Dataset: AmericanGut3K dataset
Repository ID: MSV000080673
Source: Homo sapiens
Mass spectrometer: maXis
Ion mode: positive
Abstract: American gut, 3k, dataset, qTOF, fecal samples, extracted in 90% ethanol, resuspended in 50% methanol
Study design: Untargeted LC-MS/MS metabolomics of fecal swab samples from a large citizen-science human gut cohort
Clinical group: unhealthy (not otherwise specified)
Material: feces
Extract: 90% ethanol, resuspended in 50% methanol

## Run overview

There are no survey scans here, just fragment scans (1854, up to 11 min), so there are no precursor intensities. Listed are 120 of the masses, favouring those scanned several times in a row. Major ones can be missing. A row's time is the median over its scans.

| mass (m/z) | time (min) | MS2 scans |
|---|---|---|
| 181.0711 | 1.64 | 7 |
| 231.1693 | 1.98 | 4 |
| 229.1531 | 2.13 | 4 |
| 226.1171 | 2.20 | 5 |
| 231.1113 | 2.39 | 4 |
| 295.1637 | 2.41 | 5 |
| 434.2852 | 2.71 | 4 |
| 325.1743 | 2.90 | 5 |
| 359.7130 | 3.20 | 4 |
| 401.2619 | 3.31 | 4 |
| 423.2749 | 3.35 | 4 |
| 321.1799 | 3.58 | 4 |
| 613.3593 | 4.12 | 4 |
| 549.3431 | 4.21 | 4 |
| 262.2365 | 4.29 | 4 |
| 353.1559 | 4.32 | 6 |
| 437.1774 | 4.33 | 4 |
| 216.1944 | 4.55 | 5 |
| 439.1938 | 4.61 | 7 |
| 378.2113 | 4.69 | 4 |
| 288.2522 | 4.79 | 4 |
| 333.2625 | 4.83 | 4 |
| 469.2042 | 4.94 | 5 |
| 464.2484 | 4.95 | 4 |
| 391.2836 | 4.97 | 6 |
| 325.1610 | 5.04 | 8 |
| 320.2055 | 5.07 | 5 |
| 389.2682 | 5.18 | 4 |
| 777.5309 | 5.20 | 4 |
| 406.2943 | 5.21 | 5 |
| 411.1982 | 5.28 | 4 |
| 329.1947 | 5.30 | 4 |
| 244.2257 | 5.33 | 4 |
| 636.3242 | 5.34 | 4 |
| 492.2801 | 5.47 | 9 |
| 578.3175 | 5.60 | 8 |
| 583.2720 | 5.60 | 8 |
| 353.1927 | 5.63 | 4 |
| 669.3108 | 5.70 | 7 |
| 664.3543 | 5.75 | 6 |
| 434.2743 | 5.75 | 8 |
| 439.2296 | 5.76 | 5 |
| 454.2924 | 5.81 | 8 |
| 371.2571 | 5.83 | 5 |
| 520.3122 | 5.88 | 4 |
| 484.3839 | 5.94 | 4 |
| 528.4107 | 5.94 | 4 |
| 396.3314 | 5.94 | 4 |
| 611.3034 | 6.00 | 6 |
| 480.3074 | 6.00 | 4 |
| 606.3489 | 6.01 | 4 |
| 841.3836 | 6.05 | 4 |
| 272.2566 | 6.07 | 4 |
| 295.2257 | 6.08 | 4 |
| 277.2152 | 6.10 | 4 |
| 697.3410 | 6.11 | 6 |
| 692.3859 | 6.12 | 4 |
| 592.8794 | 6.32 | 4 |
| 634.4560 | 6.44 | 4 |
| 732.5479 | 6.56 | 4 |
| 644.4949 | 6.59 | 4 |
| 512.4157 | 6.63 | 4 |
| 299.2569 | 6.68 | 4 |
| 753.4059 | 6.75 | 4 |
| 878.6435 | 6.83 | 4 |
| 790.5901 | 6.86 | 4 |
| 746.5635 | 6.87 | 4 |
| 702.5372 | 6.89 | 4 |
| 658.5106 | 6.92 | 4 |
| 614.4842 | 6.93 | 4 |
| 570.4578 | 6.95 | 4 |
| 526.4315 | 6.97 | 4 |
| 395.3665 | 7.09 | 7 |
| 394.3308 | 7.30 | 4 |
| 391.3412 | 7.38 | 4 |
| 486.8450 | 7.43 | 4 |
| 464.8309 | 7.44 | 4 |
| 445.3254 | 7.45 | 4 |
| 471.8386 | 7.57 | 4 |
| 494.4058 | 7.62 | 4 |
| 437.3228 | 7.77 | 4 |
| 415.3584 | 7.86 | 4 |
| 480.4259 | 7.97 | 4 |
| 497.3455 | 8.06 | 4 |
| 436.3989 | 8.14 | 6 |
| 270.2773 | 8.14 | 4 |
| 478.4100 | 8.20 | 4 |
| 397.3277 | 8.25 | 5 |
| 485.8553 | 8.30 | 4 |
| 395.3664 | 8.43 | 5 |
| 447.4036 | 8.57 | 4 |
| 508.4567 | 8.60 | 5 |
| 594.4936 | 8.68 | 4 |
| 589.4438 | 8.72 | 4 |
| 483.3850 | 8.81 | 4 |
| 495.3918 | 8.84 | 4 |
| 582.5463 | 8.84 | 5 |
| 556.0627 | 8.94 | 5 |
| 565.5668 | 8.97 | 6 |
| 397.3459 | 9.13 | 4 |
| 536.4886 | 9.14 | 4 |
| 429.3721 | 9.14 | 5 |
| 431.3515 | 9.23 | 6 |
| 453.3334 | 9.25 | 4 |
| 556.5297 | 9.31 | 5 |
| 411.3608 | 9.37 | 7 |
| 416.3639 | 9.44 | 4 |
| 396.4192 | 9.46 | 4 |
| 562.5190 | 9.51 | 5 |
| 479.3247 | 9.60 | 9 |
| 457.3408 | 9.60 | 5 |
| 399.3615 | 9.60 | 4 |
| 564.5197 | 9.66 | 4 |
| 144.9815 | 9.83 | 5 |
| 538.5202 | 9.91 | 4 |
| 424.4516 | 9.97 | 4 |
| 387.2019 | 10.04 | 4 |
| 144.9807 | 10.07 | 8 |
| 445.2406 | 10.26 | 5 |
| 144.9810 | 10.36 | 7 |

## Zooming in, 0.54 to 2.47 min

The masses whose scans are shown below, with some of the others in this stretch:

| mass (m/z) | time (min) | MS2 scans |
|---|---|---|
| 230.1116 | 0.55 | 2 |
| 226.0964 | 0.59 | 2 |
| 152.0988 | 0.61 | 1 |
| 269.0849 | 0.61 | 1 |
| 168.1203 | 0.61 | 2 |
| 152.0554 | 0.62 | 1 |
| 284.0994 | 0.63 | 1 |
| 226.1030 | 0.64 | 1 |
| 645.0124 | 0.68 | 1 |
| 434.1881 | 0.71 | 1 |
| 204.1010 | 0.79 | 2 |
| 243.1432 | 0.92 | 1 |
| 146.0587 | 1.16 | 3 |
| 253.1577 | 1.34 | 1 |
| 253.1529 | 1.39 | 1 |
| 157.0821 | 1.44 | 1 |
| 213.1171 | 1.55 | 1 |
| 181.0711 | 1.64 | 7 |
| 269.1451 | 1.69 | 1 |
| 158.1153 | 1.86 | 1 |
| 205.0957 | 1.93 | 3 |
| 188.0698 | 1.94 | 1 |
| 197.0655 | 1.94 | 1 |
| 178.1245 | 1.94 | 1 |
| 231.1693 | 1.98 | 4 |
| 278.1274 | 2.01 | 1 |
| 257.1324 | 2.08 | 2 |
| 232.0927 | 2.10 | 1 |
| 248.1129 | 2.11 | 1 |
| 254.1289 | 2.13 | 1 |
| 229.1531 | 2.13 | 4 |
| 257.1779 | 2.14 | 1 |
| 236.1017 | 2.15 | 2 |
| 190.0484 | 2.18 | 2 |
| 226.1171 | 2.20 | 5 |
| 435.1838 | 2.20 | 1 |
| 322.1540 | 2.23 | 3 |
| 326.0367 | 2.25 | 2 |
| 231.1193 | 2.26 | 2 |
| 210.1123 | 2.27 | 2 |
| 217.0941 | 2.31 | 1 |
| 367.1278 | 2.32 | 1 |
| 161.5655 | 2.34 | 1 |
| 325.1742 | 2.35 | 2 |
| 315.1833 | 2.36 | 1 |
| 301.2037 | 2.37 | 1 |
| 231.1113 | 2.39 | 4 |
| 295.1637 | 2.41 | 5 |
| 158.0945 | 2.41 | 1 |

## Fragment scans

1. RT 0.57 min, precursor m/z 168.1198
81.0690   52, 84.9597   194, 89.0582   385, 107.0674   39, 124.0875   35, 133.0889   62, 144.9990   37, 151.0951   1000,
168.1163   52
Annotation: No confident formula. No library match.

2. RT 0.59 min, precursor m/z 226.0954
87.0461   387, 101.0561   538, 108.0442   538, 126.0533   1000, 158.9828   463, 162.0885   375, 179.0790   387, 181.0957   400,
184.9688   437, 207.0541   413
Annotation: Low-mass fragments fit 108.0442 C6H6NO+. No confident formula. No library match.

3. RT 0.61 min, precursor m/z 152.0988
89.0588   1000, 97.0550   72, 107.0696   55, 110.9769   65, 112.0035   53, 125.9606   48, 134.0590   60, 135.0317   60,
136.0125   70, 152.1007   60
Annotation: No confident formula. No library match.

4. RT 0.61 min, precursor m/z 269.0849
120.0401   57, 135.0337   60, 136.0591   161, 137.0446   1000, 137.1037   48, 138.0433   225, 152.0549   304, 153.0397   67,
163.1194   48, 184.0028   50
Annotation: Tentatively Inosine, O=c1nc[nH]c2c1ncn2C1OC(CO)C(O)C1O or a related isomer (C10H12N4O5, [M+H]+). Estimated probability 0.60.
Structure candidates for C10H12N4O5 [M+H]+, most likely first:
- Inosine, O=c1nc[nH]c2c1ncn2C1OC(CO)C(O)C1O: 36%
- Allopurinol riboside, OCC1OC(n2ncc3c(O)ncnc32)C(O)C1O: 23%
- none of these: 41%
Annotated peaks:
- 136.0591 = C4H10NO4+ (C6H3N3O lost)
- 137.0446 = C5H5N4O+ (C5H8O4 lost)
- 152.0549 = C4H10NO5+ (C6H3N3 lost)
- 153.0397 = C5H5N4O2+ (C5H8O3 lost)

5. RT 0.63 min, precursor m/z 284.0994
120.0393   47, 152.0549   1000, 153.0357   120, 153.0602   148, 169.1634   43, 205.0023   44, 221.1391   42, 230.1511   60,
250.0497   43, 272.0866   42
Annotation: Best ion formula, uncertain: C10H14N5O5+. Estimated probability 0.60.

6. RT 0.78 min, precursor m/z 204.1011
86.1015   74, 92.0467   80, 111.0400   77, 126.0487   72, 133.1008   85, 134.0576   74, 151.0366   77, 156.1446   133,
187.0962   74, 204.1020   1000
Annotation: Best ion formula, uncertain: C12H14NO2+.

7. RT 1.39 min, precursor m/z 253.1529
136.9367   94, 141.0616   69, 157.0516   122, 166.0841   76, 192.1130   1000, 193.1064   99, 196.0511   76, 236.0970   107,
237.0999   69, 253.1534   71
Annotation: Ranked ion formulas (unconfirmed): C13H21N2O3+ 0.10. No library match.

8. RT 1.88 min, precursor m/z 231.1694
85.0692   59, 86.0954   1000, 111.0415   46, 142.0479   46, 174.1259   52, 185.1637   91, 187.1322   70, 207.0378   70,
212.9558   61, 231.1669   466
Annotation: Ion C11H23N2O3+, likely [M+H]+ of C11H22N2O3; structure open. Estimated probability 0.95.
Structure candidates for C11H22N2O3 [M+H]+, most likely first:
- Leucylvaline, CC(C)CC(N)C(=O)NC(C(=O)O)C(C)C: 10%
- H-Ile-Val-OH, CCC(C)C(N)C(=O)NC(C(=O)O)C(C)C: 4%
- none of these: 86%
Annotated peaks:
- 86.0954 = C5H12N+ (C6H11NO3 lost)
- 185.1637 = C10H21N2O+ (CH2O2 lost)
- 187.1322 = C10H19O3+ (CH4N2 lost)
- 231.1669 = C11H23N2O3+ (precursor)

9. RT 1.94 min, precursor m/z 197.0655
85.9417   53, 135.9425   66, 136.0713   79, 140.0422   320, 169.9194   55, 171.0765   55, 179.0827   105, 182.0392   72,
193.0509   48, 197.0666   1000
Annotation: Best ion formula, uncertain: C7H9N4O3+.

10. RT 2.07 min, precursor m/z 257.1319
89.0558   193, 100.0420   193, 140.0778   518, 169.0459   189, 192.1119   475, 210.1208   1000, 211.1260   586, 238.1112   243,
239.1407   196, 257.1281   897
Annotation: Neutral losses: CH2O2 to 211.1260. No confident formula. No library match.

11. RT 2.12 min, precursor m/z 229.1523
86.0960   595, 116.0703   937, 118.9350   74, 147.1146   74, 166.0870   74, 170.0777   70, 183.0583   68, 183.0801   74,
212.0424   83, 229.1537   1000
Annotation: Ion C11H21N2O3+, likely [M+H]+ of C11H20N2O3; structure open. This scan alone may not settle the call. Estimated probability 0.93.
Structure candidates for C11H20N2O3 [M+H]+, most likely first:
- H-Ile-Pro-OH, CCC(C)C(N)C(=O)N1CCCC1C(=O)O: 16%
- Leucylproline, CC(C)CC(N)C(=O)N1CCCC1C(=O)O: 12%
- none of these: 72%
Annotated peaks:
- 86.0960 = C5H12N+ (C6H9NO3 lost)
- 116.0703 = C5H10NO2+ (C6H11NO lost)
- 229.1537 = C11H21N2O3+ (precursor)

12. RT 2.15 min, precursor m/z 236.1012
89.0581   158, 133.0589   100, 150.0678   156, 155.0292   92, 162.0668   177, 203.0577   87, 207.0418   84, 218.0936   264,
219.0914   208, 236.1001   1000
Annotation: Low-mass fragments fit 89.0581 C4H9O2+. No confident formula. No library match.

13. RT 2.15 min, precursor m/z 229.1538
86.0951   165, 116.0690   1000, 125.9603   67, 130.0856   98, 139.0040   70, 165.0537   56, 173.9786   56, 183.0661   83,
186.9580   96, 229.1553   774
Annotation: Low-mass fragments fit 116.0690 C5H10NO2+, 86.0951 C5H12N+. Ranked ion formulas (unconfirmed): C11H21N2O3+ 0.25. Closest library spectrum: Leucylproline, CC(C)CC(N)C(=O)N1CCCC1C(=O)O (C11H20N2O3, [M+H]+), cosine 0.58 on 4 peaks; too weak to name it.

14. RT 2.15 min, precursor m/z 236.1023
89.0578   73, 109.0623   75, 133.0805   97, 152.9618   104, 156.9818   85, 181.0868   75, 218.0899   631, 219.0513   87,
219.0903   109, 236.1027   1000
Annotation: Ranked ion formulas (unconfirmed): C11H14N3O3+ 0.46. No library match.

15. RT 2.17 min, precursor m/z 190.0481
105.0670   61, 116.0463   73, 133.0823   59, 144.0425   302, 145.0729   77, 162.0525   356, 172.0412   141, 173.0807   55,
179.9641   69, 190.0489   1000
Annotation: Composition C10H8NO3+; not identified further. This scan alone may not settle the call.

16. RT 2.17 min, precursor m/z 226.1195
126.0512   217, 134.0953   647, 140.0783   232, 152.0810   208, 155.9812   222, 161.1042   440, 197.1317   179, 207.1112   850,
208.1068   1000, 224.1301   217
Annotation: Low-mass fragments fit 134.0953 C9H12N+. No confident formula. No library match.

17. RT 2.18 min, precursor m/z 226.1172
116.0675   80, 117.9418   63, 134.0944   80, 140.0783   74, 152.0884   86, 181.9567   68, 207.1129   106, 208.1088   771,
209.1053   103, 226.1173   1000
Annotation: Best ion formula, uncertain: C10H16N3O3+. This scan alone may not settle the call.

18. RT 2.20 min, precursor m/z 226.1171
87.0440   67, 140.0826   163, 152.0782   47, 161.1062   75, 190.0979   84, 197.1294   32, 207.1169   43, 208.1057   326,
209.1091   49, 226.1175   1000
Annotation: Ion C10H16N3O3+, likely [M+H]+ of C10H15N3O3; structure open. Estimated probability 0.73.
Annotated peaks:
- 87.0440 = C4H7O2+ (C6H9N3O lost)
- 208.1057 = C10H14N3O2+ (H2O lost)
- 226.1175 = C10H16N3O3+ (precursor)

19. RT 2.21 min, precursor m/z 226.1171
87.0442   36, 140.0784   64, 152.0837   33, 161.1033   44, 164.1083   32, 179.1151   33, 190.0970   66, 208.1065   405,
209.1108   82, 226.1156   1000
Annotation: Best ion formula, uncertain: C10H16N3O3+. Estimated probability 0.62.
Annotated peaks:
- 87.0442 = C4H7O2+ (C6H9N3O lost)
- 190.0970 = C10H12N3O+ (2 H2O lost)
- 208.1065 = C10H14N3O2+ (H2O lost)
- 226.1156 = C10H16N3O3+ (precursor)

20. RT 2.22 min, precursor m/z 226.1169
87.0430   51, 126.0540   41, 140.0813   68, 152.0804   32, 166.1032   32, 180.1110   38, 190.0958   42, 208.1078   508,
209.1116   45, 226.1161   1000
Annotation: Ion C10H16N3O3+, likely [M+H]+ of C10H15N3O3; structure open. Estimated probability 0.84.
Annotated peaks:
- 87.0430 = C4H7O2+ (C6H9N3O lost)
- 126.0540 = C6H8NO2+ (C4H8N2O lost)
- 140.0813 = C6H10N3O+ (C4H6O2 lost)
- 152.0804 = C7H10N3O+ (C3H6O2 lost)
- 180.1110 = C9H14N3O+ (CH2O2 lost)
- 190.0958 = C10H12N3O+ (2 H2O lost)
- 208.1078 = C10H14N3O2+ (H2O lost)
- 226.1161 = C10H16N3O3+ (precursor)

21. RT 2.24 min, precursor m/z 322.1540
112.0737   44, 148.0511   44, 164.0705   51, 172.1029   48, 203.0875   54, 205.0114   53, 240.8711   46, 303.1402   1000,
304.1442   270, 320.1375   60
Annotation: Ion C19H20N3O2+, likely [M+H]+ of C19H19N3O2; structure open.

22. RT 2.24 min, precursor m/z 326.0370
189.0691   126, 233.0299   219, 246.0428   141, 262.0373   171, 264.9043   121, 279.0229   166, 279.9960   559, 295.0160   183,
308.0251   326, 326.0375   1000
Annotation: Best ion formula, uncertain: C11H12N5O3S2+. This scan alone may not settle the call.

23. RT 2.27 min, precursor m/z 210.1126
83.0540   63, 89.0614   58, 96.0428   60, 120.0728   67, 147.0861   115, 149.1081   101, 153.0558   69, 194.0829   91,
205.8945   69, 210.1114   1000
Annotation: Composition C11H16NO3+; not identified further. This scan alone may not settle the call.

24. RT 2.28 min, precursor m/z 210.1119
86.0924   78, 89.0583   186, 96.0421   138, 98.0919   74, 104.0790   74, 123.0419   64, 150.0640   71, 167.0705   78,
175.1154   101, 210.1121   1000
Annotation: Ion C11H16NO3+, likely [M+H]+ of C11H15NO3; structure open.

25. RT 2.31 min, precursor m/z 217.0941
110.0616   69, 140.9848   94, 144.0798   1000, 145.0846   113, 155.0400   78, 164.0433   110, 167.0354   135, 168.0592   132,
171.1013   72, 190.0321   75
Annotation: Low-mass fragments fit 171.1013 C9H15O3+. No confident formula. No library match.

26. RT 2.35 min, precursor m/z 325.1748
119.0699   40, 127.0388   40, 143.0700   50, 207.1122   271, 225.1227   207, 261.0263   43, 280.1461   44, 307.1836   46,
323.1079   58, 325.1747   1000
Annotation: Best ion formula, uncertain: C16H25N2O5+. This scan alone may not settle the call. Estimated probability 0.60.
Annotated peaks:
- 119.0699 = C5H11O3+
- 127.0388 = C6H7O3+ (C10H18N2O2 lost)
- 143.0700 = C7H11O3+ (C9H14N2O2 lost)
- 207.1122 = C11H15N2O2+ (C5H10O3 lost)
- 225.1227 = C11H17N2O3+ (C5H8O2 lost)
- 325.1747 = C16H25N2O5+ (precursor)

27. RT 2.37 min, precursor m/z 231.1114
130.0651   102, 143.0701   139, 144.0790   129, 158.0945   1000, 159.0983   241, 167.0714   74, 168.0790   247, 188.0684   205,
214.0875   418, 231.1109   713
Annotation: Likely Tetrahydroharman-3-carboxylic acid, CC1NC(C(=O)O)Cc2c1[nH]c1ccccc21 (C13H14N2O2, [M+H]+). Estimated probability 0.80. Class: Harmala alkaloids. This scan alone may not settle the call.
Structure candidates for C13H14N2O2 [M+H]+, most likely first:
- Tetrahydroharman-3-carboxylic acid, CC1NC(C(=O)O)Cc2c1[nH]c1ccccc21: 80%
- none of these: 20%
Annotated peaks:
- 130.0651 = C9H8N+ indolylmethyl (quinolinium)
- 144.0790 = C10H10N+ (C3H5NO2 lost)
- 158.0945 = C11H12N+ (C2H3NO2 lost)
- 168.0790 = C12H10N+ (CH5NO2 lost)
- 188.0684 = C11H10NO2+ (C2H5N lost)
- 231.1109 = C13H15N2O2+ (precursor)

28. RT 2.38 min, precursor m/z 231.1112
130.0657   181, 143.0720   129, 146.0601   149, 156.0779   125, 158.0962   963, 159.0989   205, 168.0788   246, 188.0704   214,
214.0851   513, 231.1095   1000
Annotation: Tentative: Tetrahydroharman-3-carboxylic acid (C13H14N2O2, [M+H]+), CC1NC(C(=O)O)Cc2c1[nH]c1ccccc21, or a close isomer.
Annotated peaks:
- 143.0720 = C10H9N+•
- 146.0601 = C9H8NO+ (C4H7NO lost)
- 158.0962 = C11H12N+ (C2H3NO2 lost)
- 168.0788 = C12H10N+ (CH5NO2 lost)
- 188.0704 = C11H10NO2+ (C2H5N lost)
- 214.0851 = C13H12NO2+ (NH3 lost)
- 231.1095 = C13H15N2O2+ (precursor)

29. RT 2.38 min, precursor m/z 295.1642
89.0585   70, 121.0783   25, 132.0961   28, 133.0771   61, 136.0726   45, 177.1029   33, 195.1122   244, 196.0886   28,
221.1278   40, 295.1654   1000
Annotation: Tentatively H-Tyr-Ile-OH, CCC(C)C(NC(=O)C(N)Cc1ccc(O)cc1)C(=O)O or a related isomer (C15H22N2O4, [M+H]+). This scan alone may not settle the call. Estimated probability 0.51.
Annotated peaks:
- 195.1122 = C10H15N2O2+ (C5H8O2 lost)
- 221.1278 = C12H17N2O2+ (C3H6O2 lost)
- 295.1654 = C15H23N2O4+ (precursor)

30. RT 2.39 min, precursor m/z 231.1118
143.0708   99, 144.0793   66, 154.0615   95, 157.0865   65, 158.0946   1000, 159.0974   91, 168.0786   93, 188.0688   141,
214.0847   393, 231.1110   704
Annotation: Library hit: Tetrahydroharman-3-carboxylic acid; C13H14N2O2; [M+H]+; CC1NC(C(=O)O)Cc2c1[nH]c1ccccc21.
Annotated peaks:
- 144.0793 = C10H10N+ (C3H5NO2 lost)
- 158.0946 = C11H12N+ (C2H3NO2 lost)
- 168.0786 = C12H10N+ (CH5NO2 lost)
- 188.0688 = C11H10NO2+ (C2H5N lost)
- 214.0847 = C13H12NO2+ (NH3 lost)
- 231.1110 = C13H15N2O2+ (precursor)

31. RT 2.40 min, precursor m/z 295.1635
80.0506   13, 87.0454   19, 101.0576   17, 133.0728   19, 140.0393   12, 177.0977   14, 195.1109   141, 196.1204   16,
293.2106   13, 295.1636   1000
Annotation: Best ion formula, uncertain: C15H23N2O4+. Estimated probability 0.63.
Annotated peaks:
- 195.1109 = C10H15N2O2+ (C5H8O2 lost)
- 196.1204 = C10H16N2O2+•
- 295.1636 = C15H23N2O4+ (precursor)

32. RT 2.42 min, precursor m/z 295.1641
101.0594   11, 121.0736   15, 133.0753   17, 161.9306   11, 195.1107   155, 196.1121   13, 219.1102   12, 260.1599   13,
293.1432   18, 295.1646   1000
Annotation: Ion C15H23N2O4+, likely [M+H]+ of C15H22N2O4; structure open. Estimated probability 0.83.
Annotated peaks:
- 101.0594 = C5H9O2+ (C10H14N2O2 lost)
- 133.0753 = C8H9N2+ (C7H14O4 lost)
- 195.1107 = C10H15N2O2+ (C5H8O2 lost)
- 219.1102 = C12H15N2O2+ (C3H8O2 lost)
- 295.1646 = C15H23N2O4+ (precursor)

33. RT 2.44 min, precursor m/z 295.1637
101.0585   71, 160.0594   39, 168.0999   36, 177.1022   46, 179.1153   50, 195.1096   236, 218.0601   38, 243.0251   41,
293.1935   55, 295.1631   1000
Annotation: Composition C15H23N2O4+; not identified further. This scan alone may not settle the call.

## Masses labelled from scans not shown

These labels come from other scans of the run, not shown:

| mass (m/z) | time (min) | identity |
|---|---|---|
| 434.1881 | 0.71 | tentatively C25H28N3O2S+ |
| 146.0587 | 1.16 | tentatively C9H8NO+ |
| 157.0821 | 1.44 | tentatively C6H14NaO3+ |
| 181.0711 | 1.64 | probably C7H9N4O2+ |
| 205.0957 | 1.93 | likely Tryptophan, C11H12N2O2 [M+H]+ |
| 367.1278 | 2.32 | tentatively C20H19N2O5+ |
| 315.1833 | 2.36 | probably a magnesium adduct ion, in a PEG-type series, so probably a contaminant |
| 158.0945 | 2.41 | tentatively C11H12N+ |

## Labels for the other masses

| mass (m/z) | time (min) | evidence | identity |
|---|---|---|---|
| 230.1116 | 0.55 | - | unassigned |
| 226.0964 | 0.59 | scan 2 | unassigned |
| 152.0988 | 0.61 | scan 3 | unassigned |
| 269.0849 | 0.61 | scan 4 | tentatively Inosine or an isomer, C10H12N4O5 [M+H]+ |
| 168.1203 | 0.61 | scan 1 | unassigned |
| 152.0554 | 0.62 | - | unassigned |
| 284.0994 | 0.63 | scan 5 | tentatively C10H14N5O5+ |
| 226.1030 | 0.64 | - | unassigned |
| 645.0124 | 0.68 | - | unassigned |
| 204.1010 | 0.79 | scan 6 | tentatively C12H14NO2+ |
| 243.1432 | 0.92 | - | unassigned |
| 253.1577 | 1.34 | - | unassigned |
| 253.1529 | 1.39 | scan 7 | unassigned |
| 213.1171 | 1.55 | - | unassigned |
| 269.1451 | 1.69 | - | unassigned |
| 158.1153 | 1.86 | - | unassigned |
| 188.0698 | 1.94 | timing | probably [M+H-NH3]+ of the molecule that gives 205.0957 (likely Tryptophan) |
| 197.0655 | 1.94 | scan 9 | tentatively C7H9N4O3+ |
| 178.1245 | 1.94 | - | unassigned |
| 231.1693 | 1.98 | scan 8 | probably C11H22N2O3 [M+H]+ |
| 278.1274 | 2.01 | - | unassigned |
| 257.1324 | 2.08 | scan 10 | unassigned |
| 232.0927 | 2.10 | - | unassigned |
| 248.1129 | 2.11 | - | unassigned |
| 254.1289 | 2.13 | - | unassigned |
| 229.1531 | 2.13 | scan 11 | probably C11H20N2O3 [M+H]+ |
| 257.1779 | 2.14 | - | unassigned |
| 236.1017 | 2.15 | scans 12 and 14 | unassigned |
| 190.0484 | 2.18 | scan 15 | probably C10H8NO3+ |
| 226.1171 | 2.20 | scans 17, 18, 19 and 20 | probably C10H15N3O3 [M+H]+ |
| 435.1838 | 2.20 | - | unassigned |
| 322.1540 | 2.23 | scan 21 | probably C19H19N3O2 [M+H]+ |
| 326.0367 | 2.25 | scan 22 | tentatively C11H12N5O3S2+ |
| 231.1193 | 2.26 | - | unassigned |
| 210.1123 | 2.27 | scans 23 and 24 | probably C11H15NO3 [M+H]+ |
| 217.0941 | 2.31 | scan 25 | unassigned |
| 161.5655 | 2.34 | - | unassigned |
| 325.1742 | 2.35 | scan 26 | tentatively C16H25N2O5+ |
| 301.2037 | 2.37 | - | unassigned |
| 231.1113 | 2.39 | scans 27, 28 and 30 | likely Tetrahydroharman-3-carboxylic acid, C13H14N2O2 [M+H]+ |
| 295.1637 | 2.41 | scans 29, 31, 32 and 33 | tentatively H-Tyr-Ile-OH or an isomer, C15H22N2O4 [M+H]+ |

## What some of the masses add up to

- At 1.93 min, 2 masses probably come from one molecule, likely Tryptophan (C11H12N2O2): 205.0957 [M+H]+ and 188.0698 [M+H-NH3]+.